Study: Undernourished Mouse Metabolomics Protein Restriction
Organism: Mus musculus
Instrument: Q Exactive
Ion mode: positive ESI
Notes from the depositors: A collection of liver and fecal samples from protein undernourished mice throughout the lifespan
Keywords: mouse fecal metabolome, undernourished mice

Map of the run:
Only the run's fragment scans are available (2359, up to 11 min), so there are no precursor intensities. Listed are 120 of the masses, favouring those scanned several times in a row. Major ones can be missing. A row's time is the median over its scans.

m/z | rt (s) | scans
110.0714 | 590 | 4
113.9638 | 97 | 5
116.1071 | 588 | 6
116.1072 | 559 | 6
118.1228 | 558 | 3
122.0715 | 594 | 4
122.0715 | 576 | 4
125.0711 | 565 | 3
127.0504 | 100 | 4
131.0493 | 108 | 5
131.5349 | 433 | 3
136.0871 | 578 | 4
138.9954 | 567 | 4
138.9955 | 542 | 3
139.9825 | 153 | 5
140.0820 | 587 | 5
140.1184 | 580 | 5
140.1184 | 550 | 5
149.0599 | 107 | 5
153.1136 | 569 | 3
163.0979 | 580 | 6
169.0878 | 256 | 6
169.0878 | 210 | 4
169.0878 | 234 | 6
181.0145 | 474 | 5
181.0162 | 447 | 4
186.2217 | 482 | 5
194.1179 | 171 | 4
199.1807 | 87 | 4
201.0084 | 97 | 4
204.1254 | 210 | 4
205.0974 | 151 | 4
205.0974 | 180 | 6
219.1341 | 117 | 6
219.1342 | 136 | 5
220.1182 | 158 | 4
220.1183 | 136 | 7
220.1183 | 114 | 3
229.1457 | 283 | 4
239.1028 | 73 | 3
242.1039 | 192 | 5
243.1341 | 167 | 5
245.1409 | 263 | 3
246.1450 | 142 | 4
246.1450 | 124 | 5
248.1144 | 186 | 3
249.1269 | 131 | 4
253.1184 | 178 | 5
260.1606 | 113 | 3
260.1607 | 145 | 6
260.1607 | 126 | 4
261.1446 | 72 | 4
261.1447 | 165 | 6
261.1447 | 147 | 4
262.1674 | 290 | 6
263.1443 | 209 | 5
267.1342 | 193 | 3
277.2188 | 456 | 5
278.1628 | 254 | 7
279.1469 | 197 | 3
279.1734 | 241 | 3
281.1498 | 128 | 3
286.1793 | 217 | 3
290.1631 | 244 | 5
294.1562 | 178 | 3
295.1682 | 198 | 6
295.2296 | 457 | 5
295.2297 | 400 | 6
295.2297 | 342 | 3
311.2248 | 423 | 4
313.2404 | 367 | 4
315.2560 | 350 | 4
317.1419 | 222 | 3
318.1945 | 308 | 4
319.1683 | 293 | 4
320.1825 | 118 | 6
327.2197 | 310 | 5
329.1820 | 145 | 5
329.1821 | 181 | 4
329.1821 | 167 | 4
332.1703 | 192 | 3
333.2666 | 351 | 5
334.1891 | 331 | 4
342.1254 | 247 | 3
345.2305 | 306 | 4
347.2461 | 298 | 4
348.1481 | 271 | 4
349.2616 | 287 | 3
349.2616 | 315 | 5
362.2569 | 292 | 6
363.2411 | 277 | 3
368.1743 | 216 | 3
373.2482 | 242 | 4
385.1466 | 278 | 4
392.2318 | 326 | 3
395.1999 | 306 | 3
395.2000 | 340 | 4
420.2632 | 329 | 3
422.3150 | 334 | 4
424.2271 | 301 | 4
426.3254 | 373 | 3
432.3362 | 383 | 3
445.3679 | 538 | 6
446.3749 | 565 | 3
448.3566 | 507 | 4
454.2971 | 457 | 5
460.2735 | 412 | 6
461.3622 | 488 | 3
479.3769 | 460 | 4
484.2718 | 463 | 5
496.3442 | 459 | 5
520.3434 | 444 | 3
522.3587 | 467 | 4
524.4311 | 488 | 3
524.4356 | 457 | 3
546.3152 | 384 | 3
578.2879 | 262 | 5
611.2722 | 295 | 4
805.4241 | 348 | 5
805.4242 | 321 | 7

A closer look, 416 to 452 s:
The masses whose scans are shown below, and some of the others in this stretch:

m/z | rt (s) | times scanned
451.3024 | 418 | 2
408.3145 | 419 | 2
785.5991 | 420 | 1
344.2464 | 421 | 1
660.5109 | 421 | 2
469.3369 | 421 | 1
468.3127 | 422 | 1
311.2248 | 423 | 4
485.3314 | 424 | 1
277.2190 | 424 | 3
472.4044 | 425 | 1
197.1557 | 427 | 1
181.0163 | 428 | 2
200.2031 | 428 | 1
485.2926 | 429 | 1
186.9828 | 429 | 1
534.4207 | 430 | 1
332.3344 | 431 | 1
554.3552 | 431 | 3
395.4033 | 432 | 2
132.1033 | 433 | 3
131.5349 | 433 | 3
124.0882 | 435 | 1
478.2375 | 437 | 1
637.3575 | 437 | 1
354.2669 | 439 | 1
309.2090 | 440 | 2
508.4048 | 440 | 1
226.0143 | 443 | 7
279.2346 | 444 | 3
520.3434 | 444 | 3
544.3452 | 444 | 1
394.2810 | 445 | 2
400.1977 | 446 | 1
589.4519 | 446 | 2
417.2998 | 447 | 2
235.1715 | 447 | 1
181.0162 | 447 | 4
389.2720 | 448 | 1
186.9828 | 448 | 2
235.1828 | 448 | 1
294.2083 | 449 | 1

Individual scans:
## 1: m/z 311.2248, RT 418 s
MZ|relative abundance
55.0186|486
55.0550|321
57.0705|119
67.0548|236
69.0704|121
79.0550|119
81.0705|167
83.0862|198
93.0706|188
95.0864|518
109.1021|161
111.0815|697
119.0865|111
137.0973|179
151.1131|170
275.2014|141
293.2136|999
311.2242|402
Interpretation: Tentative composition C18H31O4+.
Assigned peaks: 311.2242: C18H31O4+ precursor | 293.2136: C18H29O3+ | 275.2014: C18H27O2+ | 151.1131: C10H15O+ | 137.0973: C9H13O+ | 119.0865: C9H11+ | 111.0815: C7H11O+ | 109.1021: C8H13+ | 95.0864: C7H11+ | 93.0706: C7H9+ | 83.0862: C6H11+ | 81.0705: C6H9+ | 79.0550: C6H7+ | 69.0704: C5H9+ | 67.0548: C5H7+ | 57.0705: C4H9+ | 55.0550: C4H7+ | 55.0186: C3H3O+

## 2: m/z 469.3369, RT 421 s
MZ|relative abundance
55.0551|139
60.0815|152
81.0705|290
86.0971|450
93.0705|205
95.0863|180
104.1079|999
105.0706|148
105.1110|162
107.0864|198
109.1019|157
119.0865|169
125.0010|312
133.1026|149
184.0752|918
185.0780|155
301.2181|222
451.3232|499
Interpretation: Losses from the precursor: H2O to 451.3232. By mass alone: 104.1079 C5H14NO+, 86.0971 C5H12N+, 60.0815 C3H10N+, 55.0551 C4H7+. Commonly read as 104.1079 (choline), though other structures fit.

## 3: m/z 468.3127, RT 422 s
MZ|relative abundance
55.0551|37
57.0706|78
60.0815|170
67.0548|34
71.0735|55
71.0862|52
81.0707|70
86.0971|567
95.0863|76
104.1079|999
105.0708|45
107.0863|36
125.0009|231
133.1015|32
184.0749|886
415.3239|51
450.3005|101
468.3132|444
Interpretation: LPC 14:0, C22H46NO7P, [M+H]+; lysophosphatidylcholine by its class-specific fragments.
Assigned peaks: 468.3132: C22H47NO7P+ precursor | 450.3005: C22H45NO6P+ | 125.0009: C2H6O4P+ | 105.0708: C8H9+ | 104.1079: C5H14NO+ | 95.0863: C7H11+ | 86.0971: C5H12N+ | 81.0707: C6H9+ | 71.0862: C5H11+ | 60.0815: C3H10N+ | 57.0706: C4H9+

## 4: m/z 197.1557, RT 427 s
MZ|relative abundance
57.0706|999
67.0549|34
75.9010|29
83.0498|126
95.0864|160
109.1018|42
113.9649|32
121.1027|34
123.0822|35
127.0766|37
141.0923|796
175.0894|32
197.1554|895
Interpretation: Likely formula C12H20O2 ([M+H]+, ion C12H21O2+).
Assigned peaks: 197.1554: C12H21O2+ precursor | 141.0923: C8H13O2+ | 109.1018: C8H13+ | 95.0864: C7H11+ | 83.0498: C5H7O+ | 57.0706: C4H9+
Ranked candidates for C12H20O2 [M+H]+: 44% 2-tert-butyl-5,5-dimethylcyclohexane-1,3-dione, CC1(C)CC(=O)C(C(C)(C)C)C(=O)C1 | 6% 5,5-dimethyl-3-(2-methylpropoxy)cyclohex-2-en-1-one, CC(C)COC1=CC(=O)CC(C)(C)C1 | 50% something else

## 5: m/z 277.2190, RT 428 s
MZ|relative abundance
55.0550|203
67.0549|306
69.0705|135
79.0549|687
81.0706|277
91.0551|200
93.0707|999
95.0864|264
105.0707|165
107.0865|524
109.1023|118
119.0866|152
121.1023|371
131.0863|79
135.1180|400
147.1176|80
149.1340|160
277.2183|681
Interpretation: Composition C18H29O2+; not identified further. Likely class: Fatty Acyls.
Assigned peaks: 277.2183: C18H29O2+ precursor | 149.1340: C11H17+ | 147.1176: C11H15+ | 135.1180: C10H15+ | 131.0863: C10H11+ | 121.1023: C9H13+ | 119.0866: C9H11+ | 109.1023: C8H13+ | 107.0865: C8H11+ | 105.0707: C8H9+ | 95.0864: C7H11+ | 93.0707: C7H9+ | 91.0551: C7H7+ | 81.0706: C6H9+ | 79.0549: C6H7+ | 69.0705: C5H9+ | 67.0549: C5H7+ | 55.0550: C4H7+

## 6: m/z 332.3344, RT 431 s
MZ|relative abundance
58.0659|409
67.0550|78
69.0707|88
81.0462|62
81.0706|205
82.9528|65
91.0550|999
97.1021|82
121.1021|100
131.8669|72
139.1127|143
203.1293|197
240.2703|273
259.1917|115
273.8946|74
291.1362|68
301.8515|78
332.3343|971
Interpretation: Benzyl-dimethyl-tetradecylammonium, CCCCCCCCCCCCCC[N+](C)(C)Cc1ccccc1 or a close isomer (C23H42N, [M]+).
Assigned peaks: 332.3343: C23H42N+ precursor | 240.2703: C16H34N+ | 121.1021: C9H13+ | 97.1021: C7H13+ | 91.0550: C7H7+ | 81.0706: C6H9+ | 69.0707: C5H9+ | 67.0550: C5H7+ | 58.0659: C3H8N+

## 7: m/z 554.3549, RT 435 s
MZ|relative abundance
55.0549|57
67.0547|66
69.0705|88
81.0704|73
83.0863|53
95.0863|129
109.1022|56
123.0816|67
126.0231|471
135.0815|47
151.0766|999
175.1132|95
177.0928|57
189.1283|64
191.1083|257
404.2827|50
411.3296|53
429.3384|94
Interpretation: Likely formula C30H51NO6S ([M+H]+, ion C30H52NO6S+). Likely class: Prenol lipids.
Assigned peaks: 191.1083: C12H15O2+ | 189.1283: C13H17O+ | 177.0928: C11H13O2+ | 175.1132: C12H15O+ | 151.0766: C9H11O2+ | 135.0815: C9H11O+ | 126.0231: C2H8NO3S+ | 123.0816: C8H11O+ | 109.1022: C8H13+ | 95.0863: C7H11+ | 83.0863: C6H11+ | 81.0704: C6H9+ | 69.0705: C5H9+ | 67.0547: C5H7+ | 55.0549: C4H7+
Ranked candidates for C30H51NO6S [M+H]+: 20% Cc1c(O)cc2c(c1C)OC(C)(CCCC(C)CCCC(C)CCCC(C)C(=O)NCCS(=O)(=O)O)CC2 (in silico) | 80% something else

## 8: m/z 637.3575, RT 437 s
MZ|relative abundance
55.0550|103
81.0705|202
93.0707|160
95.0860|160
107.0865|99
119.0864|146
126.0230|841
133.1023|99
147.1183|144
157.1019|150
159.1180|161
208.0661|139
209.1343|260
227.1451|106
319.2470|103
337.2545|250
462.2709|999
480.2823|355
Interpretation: Likely formula C33H49NO8S ([M+NH4]+, ion C33H53N2O8S+). Likely class: Steroids and steroid derivatives. A better scan would help confirm this.
Assigned peaks: 480.2823: C26H42NO5S+ | 462.2709: C26H40NO4S+ | 227.1451: C16H19O+ | 208.0661: C7H14NO4S+ | 159.1180: C12H15+ | 157.1019: C12H13+ | 147.1183: C11H15+ | 133.1023: C10H13+ | 126.0230: C2H8NO3S+ | 119.0864: C9H11+ | 107.0865: C8H11+ | 95.0860: C7H11+ | 93.0707: C7H9+ | 81.0705: C6H9+ | 55.0550: C4H7+

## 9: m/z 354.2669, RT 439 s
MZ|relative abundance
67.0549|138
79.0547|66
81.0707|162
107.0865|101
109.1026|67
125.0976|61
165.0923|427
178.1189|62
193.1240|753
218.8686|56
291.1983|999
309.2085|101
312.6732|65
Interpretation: Likely formula C20H32O4 ([M+NH4]+, ion C20H36NO4+). Likely class: Fatty Acyls. A better scan would help confirm this.
Assigned peaks: 309.2085: C18H29O4+ | 291.1983: C18H27O3+ | 193.1240: C12H17O2+ | 165.0923: C10H13O2+ | 125.0976: C8H13O+ | 109.1026: C8H13+ | 107.0865: C8H11+ | 81.0707: C6H9+ | 79.0547: C6H7+ | 67.0549: C5H7+
Ranked candidates for C20H32O4 [M+NH4]+: 16% CCCCCc1ccc(C(=O)CCCCCCCC(=O)OCC)o1 (in silico) | 84% something else

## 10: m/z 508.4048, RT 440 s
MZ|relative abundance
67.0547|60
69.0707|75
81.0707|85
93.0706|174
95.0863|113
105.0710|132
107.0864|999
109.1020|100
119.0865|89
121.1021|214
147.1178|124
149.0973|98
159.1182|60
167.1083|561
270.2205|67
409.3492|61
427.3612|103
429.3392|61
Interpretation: Likely formula C30H50O5 ([M+NH4]+, ion C30H54NO5+).
Assigned peaks: 429.3392: C28H45O3+ | 427.3612: C29H47O2+ | 409.3492: C29H45O+ | 167.1083: C10H15O2+ | 159.1182: C12H15+ | 149.0973: C10H13O+ | 147.1178: C11H15+ | 121.1021: C9H13+ | 119.0865: C9H11+ | 109.1020: C8H13+ | 107.0864: C8H11+ | 105.0710: C8H9+ | 95.0863: C7H11+ | 93.0706: C7H9+ | 81.0707: C6H9+ | 69.0707: C5H9+ | 67.0547: C5H7+

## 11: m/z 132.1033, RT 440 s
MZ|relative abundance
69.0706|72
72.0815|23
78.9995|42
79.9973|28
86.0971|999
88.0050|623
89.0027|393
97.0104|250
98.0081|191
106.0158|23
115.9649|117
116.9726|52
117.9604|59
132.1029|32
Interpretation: Composition C6H14NO2+; not identified further. A better scan would help confirm this. Much of the strong signal is not assigned to this ion.

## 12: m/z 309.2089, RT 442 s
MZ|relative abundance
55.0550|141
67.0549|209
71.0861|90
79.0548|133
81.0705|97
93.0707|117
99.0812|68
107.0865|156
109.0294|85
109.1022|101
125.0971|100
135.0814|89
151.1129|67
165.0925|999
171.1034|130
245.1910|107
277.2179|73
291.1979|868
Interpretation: Composition C18H29O4+; not identified further. Another ion of the same compound would help confirm this.
Assigned peaks: 291.1979: C18H27O3+ | 245.1910: C17H25O+ | 171.1034: C9H15O3+ | 165.0925: C10H13O2+ | 151.1129: C10H15O+ | 135.0814: C9H11O+ | 125.0971: C8H13O+ | 109.1022: C8H13+ | 109.0294: C6H5O2+ | 107.0865: C8H11+ | 99.0812: C6H11O+ | 93.0707: C7H9+ | 81.0705: C6H9+ | 79.0548: C6H7+ | 71.0861: C5H11+ | 67.0549: C5H7+ | 55.0550: C4H7+

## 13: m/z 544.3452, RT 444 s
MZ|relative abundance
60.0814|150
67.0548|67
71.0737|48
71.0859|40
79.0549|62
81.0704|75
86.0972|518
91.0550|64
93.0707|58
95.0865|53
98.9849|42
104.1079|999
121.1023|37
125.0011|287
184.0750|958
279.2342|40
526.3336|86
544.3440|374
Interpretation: Tentative composition C26H52NNaO7P+. Likely class: Glycerophospholipids. Another ion of the same compound would help confirm this.
Assigned peaks: 544.3440: C26H52NNaO7P+ precursor | 526.3336: C26H50NNaO6P+ | 104.1079: C5H14NO+ | 95.0865: C7H11+ | 93.0707: C7H9+ | 91.0550: C7H7+ | 86.0972: C5H12N+ | 81.0704: C6H9+ | 79.0549: C6H7+ | 71.0859: C5H11+ | 67.0548: C5H7+ | 60.0814: C3H10N+

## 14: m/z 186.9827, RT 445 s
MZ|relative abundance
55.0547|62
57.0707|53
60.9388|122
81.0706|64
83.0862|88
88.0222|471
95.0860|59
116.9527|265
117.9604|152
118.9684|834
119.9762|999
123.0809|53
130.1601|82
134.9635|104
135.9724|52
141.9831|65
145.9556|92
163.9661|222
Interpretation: Reads as inorganic or metal-containing ion.

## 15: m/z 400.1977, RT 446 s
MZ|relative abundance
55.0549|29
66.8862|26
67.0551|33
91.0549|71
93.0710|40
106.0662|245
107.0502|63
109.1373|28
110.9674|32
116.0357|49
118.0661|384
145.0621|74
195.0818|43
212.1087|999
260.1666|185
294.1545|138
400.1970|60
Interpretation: Formula candidates: C19H30NO8+, score 0.38.

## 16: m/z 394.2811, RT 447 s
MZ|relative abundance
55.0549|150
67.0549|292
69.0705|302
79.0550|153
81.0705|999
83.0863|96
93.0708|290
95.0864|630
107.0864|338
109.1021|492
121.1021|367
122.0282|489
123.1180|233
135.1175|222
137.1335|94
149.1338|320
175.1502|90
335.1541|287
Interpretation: Tentatively S-geranylgeranyl-cysteine, CC(C)=CCCC(C)=CCCC(C)=CCCC(C)=CCSCC(N)C(=O)O (C23H39NO2S, [M+H]+). Likely class: Prenol lipids.
Assigned peaks: 175.1502: C13H19+ | 149.1338: C11H17+ | 137.1335: C10H17+ | 135.1175: C10H15+ | 123.1180: C9H15+ | 122.0282: C3H8NO2S+ | 121.1021: C9H13+ | 109.1021: C8H13+ | 107.0864: C8H11+ | 95.0864: C7H11+ | 93.0708: C7H9+ | 83.0863: C6H11+ | 81.0705: C6H9+ | 79.0550: C6H7+ | 69.0705: C5H9+ | 67.0549: C5H7+ | 55.0549: C4H7+
Ranked candidates for C23H39NO2S [M+H]+: 57% S-geranylgeranyl-cysteine, CC(C)=CCCC(C)=CCCC(C)=CCCC(C)=CCSCC(N)C(=O)O | 6% CC(C)=CCCC(C)=CCC(C=C(C)CCC=C(C)C)SCC(N)C(=O)O | 5% CC(C)=CCCC(C)=CCCC(C)=CCCC(C)=CCNC(CS)C(=O)O | 3% CC(C)=CCCC(C)=CCCC(C)=CCCC(C)=CCOC(=O)C(N)CS | 29% something else

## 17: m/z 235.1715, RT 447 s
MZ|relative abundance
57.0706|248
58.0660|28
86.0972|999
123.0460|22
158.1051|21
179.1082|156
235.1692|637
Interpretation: Losses from the precursor: C4H8 to 179.1082. By mass alone: 86.0972 C5H12N+, 57.0706 C4H9+. Commonly read as 86.0972 (leucine or isoleucine immonium), though other structures fit.

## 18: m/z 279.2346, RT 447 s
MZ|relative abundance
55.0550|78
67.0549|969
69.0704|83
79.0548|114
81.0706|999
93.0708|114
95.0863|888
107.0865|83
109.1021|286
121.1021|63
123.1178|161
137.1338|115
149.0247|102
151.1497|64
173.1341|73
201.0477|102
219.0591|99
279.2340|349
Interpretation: Composition C18H31O2+; not identified further. Likely class: Fatty Acyls.
Assigned peaks: 279.2340: C18H31O2+ precursor | 151.1497: C11H19+ | 137.1338: C10H17+ | 123.1178: C9H15+ | 121.1021: C9H13+ | 109.1021: C8H13+ | 107.0865: C8H11+ | 95.0863: C7H11+ | 93.0708: C7H9+ | 81.0706: C6H9+ | 79.0548: C6H7+ | 69.0704: C5H9+ | 67.0549: C5H7+ | 55.0550: C4H7+

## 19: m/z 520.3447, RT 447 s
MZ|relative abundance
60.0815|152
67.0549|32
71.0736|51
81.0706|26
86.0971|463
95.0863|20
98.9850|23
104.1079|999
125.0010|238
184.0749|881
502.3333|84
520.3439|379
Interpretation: Fragments are those of a lysophosphatidylcholine. Mass fits LPC 18:2, C26H50NO7P, as [M+H]+.
Assigned peaks: 520.3439: C26H51NO7P+ precursor | 502.3333: C26H49NO6P+ | 125.0010: C2H6O4P+ | 104.1079: C5H14NO+ | 86.0971: C5H12N+ | 60.0815: C3H10N+

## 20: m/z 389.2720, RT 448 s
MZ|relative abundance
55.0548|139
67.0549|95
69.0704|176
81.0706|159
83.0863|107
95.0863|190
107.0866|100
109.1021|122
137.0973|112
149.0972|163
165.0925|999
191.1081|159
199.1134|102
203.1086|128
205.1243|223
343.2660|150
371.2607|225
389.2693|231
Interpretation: Likely formula C24H36O4 ([M+H]+, ion C24H37O4+).
Assigned peaks: 389.2693: C24H37O4+ precursor | 371.2607: C24H35O3+ | 343.2660: C23H35O2+ | 205.1243: C13H17O2+ | 203.1086: C13H15O2+ | 199.1134: C14H15O+ | 191.1081: C12H15O2+ | 165.0925: C10H13O2+ | 149.0972: C10H13O+ | 137.0973: C9H13O+ | 109.1021: C8H13+ | 107.0866: C8H11+ | 95.0863: C7H11+ | 83.0863: C6H11+ | 81.0706: C6H9+ | 69.0704: C5H9+ | 67.0549: C5H7+ | 55.0548: C4H7+
Ranked candidates for C24H36O4 [M+H]+: 12% CC(=CCCC(C)CCCC1(C)CCc2c(C)c(O)c(C)c(C)c2O1)C(=O)O (in silico) | 88% something else

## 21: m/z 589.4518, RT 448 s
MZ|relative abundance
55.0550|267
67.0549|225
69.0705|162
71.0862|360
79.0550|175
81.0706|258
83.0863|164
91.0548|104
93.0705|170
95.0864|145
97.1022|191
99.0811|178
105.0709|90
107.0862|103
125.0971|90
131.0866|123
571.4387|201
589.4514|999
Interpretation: Composition C36H61O6+; not identified further.
Assigned peaks: 589.4514: C36H61O6+ precursor | 571.4387: C36H59O5+ | 131.0866: C10H11+ | 125.0971: C8H13O+ | 107.0862: C8H11+ | 105.0709: C8H9+ | 99.0811: C6H11O+ | 97.1022: C7H13+ | 95.0864: C7H11+ | 93.0705: C7H9+ | 91.0548: C7H7+ | 83.0863: C6H11+ | 81.0706: C6H9+ | 79.0550: C6H7+ | 71.0862: C5H11+ | 69.0705: C5H9+ | 67.0549: C5H7+ | 55.0550: C4H7+

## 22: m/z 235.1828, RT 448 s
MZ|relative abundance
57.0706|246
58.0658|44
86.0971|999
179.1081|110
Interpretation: Likely formula C14H22N2O ([M+H]+, ion C14H23N2O+). A better scan would help confirm this.
Assigned peaks: 86.0971: C5H12N+ | 58.0658: C3H8N+ | 57.0706: C4H9+

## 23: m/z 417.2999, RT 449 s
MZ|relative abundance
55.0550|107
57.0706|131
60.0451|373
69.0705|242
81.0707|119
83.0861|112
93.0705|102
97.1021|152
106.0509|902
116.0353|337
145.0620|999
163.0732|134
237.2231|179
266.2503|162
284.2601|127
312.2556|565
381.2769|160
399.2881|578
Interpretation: Likely formula C21H40N2O6 ([M+H]+, ion C21H41N2O6+). Likely class: Carboxylic acids and derivatives. A better scan would help confirm this.
Assigned peaks: 399.2881: C21H39N2O5+ | 381.2769: C21H37N2O4+ | 312.2556: C18H34NO3+ | 284.2601: C17H34NO2+ | 266.2503: C17H32NO+ | 237.2231: C16H29O+ | 163.0732: C5H11N2O4+ | 145.0620: C5H9N2O3+ | 116.0353: C4H6NO3+ | 106.0509: C3H8NO3+ | 97.1021: C7H13+ | 93.0705: C7H9+ | 83.0861: C6H11+ | 81.0707: C6H9+ | 69.0705: C5H9+ | 60.0451: C2H6NO+ | 57.0706: C4H9+ | 55.0550: C4H7+
Ranked candidates for C21H40N2O6 [M+H]+: 13% CCCCCCCCCCCCCC(O)CC(=O)NCC(=O)NC(CO)C(=O)O (in silico) | 5% CC(C)CCCCCCCCCCC(O)CC(=O)NCC(=O)NC(CO)C(=O)O (in silico) | 82% something else

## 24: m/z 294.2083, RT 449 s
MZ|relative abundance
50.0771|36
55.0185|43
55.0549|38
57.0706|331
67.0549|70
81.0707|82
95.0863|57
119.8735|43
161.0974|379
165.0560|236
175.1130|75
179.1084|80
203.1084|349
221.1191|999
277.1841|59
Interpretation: Composition C17H28NO3+; not identified further. Likely class: Benzene and substituted derivatives.
Assigned peaks: 277.1841: C17H25O3+ | 221.1191: C13H17O3+ | 179.1084: C11H15O2+ | 175.1130: C12H15O+ | 165.0560: C9H9O3+ | 161.0974: C11H13O+ | 95.0863: C7H11+ | 81.0707: C6H9+ | 67.0549: C5H7+ | 57.0706: C4H9+ | 55.0185: C3H3O+

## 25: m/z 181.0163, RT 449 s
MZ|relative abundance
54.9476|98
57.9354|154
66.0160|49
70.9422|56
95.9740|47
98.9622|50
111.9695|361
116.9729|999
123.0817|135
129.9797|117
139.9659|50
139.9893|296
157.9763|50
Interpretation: Reads as inorganic or metal-containing ion.

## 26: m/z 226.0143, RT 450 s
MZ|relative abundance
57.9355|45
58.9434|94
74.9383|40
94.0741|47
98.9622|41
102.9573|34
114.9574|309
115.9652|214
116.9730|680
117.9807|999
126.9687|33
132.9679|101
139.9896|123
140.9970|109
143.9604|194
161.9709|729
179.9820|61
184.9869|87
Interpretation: Reads as inorganic or metal-containing ion.

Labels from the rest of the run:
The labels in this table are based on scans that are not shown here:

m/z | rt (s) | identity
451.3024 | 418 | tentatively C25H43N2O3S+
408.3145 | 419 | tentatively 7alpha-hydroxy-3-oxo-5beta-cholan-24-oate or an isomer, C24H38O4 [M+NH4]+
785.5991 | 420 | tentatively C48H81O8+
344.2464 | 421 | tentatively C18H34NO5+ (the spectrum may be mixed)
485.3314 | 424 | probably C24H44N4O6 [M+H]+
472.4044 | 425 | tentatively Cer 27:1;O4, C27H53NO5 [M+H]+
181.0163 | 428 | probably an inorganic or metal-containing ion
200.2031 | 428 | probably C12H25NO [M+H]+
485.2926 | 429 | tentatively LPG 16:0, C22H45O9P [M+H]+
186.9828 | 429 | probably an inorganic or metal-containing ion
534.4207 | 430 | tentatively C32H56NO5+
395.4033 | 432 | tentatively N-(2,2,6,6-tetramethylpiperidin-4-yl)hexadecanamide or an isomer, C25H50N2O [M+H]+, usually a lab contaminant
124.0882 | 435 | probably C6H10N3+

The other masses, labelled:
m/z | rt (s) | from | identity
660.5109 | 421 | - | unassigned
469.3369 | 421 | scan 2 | unassigned
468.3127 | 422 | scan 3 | LPC 14:0, C22H46NO7P [M+H]+
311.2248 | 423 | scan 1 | tentatively C18H31O4+
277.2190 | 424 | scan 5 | C18H29O2+
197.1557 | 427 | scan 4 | probably C12H20O2 [M+H]+
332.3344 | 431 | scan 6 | Benzyl-dimethyl-tetradecylammonium or an isomer, C23H42N [M]+, usually a lab contaminant
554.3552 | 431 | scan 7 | probably C30H51NO6S [M+H]+
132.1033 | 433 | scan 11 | probably C6H14NO2+ (the spectrum may be mixed)
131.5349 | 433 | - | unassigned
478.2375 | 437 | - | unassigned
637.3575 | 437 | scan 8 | probably C33H49NO8S [M+NH4]+
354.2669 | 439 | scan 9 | probably C20H32O4 [M+NH4]+
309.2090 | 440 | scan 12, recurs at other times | probably C18H29O4+ (perhaps background, or a peak's tail)
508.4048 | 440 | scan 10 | probably C30H50O5 [M+NH4]+
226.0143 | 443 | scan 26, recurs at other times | probably an inorganic or metal-containing ion (perhaps background, or a peak's tail)
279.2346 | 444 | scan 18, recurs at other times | C18H31O2+ (perhaps background, or a peak's tail)
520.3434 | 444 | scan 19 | LPC 18:2, C26H50NO7P [M+H]+
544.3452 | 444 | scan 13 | tentatively C26H52NNaO7P+
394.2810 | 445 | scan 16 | tentatively S-geranylgeranyl-cysteine, C23H39NO2S [M+H]+
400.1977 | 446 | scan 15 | unassigned
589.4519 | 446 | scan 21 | C36H61O6+
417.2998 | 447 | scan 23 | probably C21H40N2O6 [M+H]+
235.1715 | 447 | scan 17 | unassigned
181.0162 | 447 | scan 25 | probably an inorganic or metal-containing ion
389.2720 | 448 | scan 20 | probably C24H36O4 [M+H]+
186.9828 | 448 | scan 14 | probably an inorganic or metal-containing ion
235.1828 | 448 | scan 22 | probably C14H22N2O [M+H]+
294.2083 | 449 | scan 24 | C17H28NO3+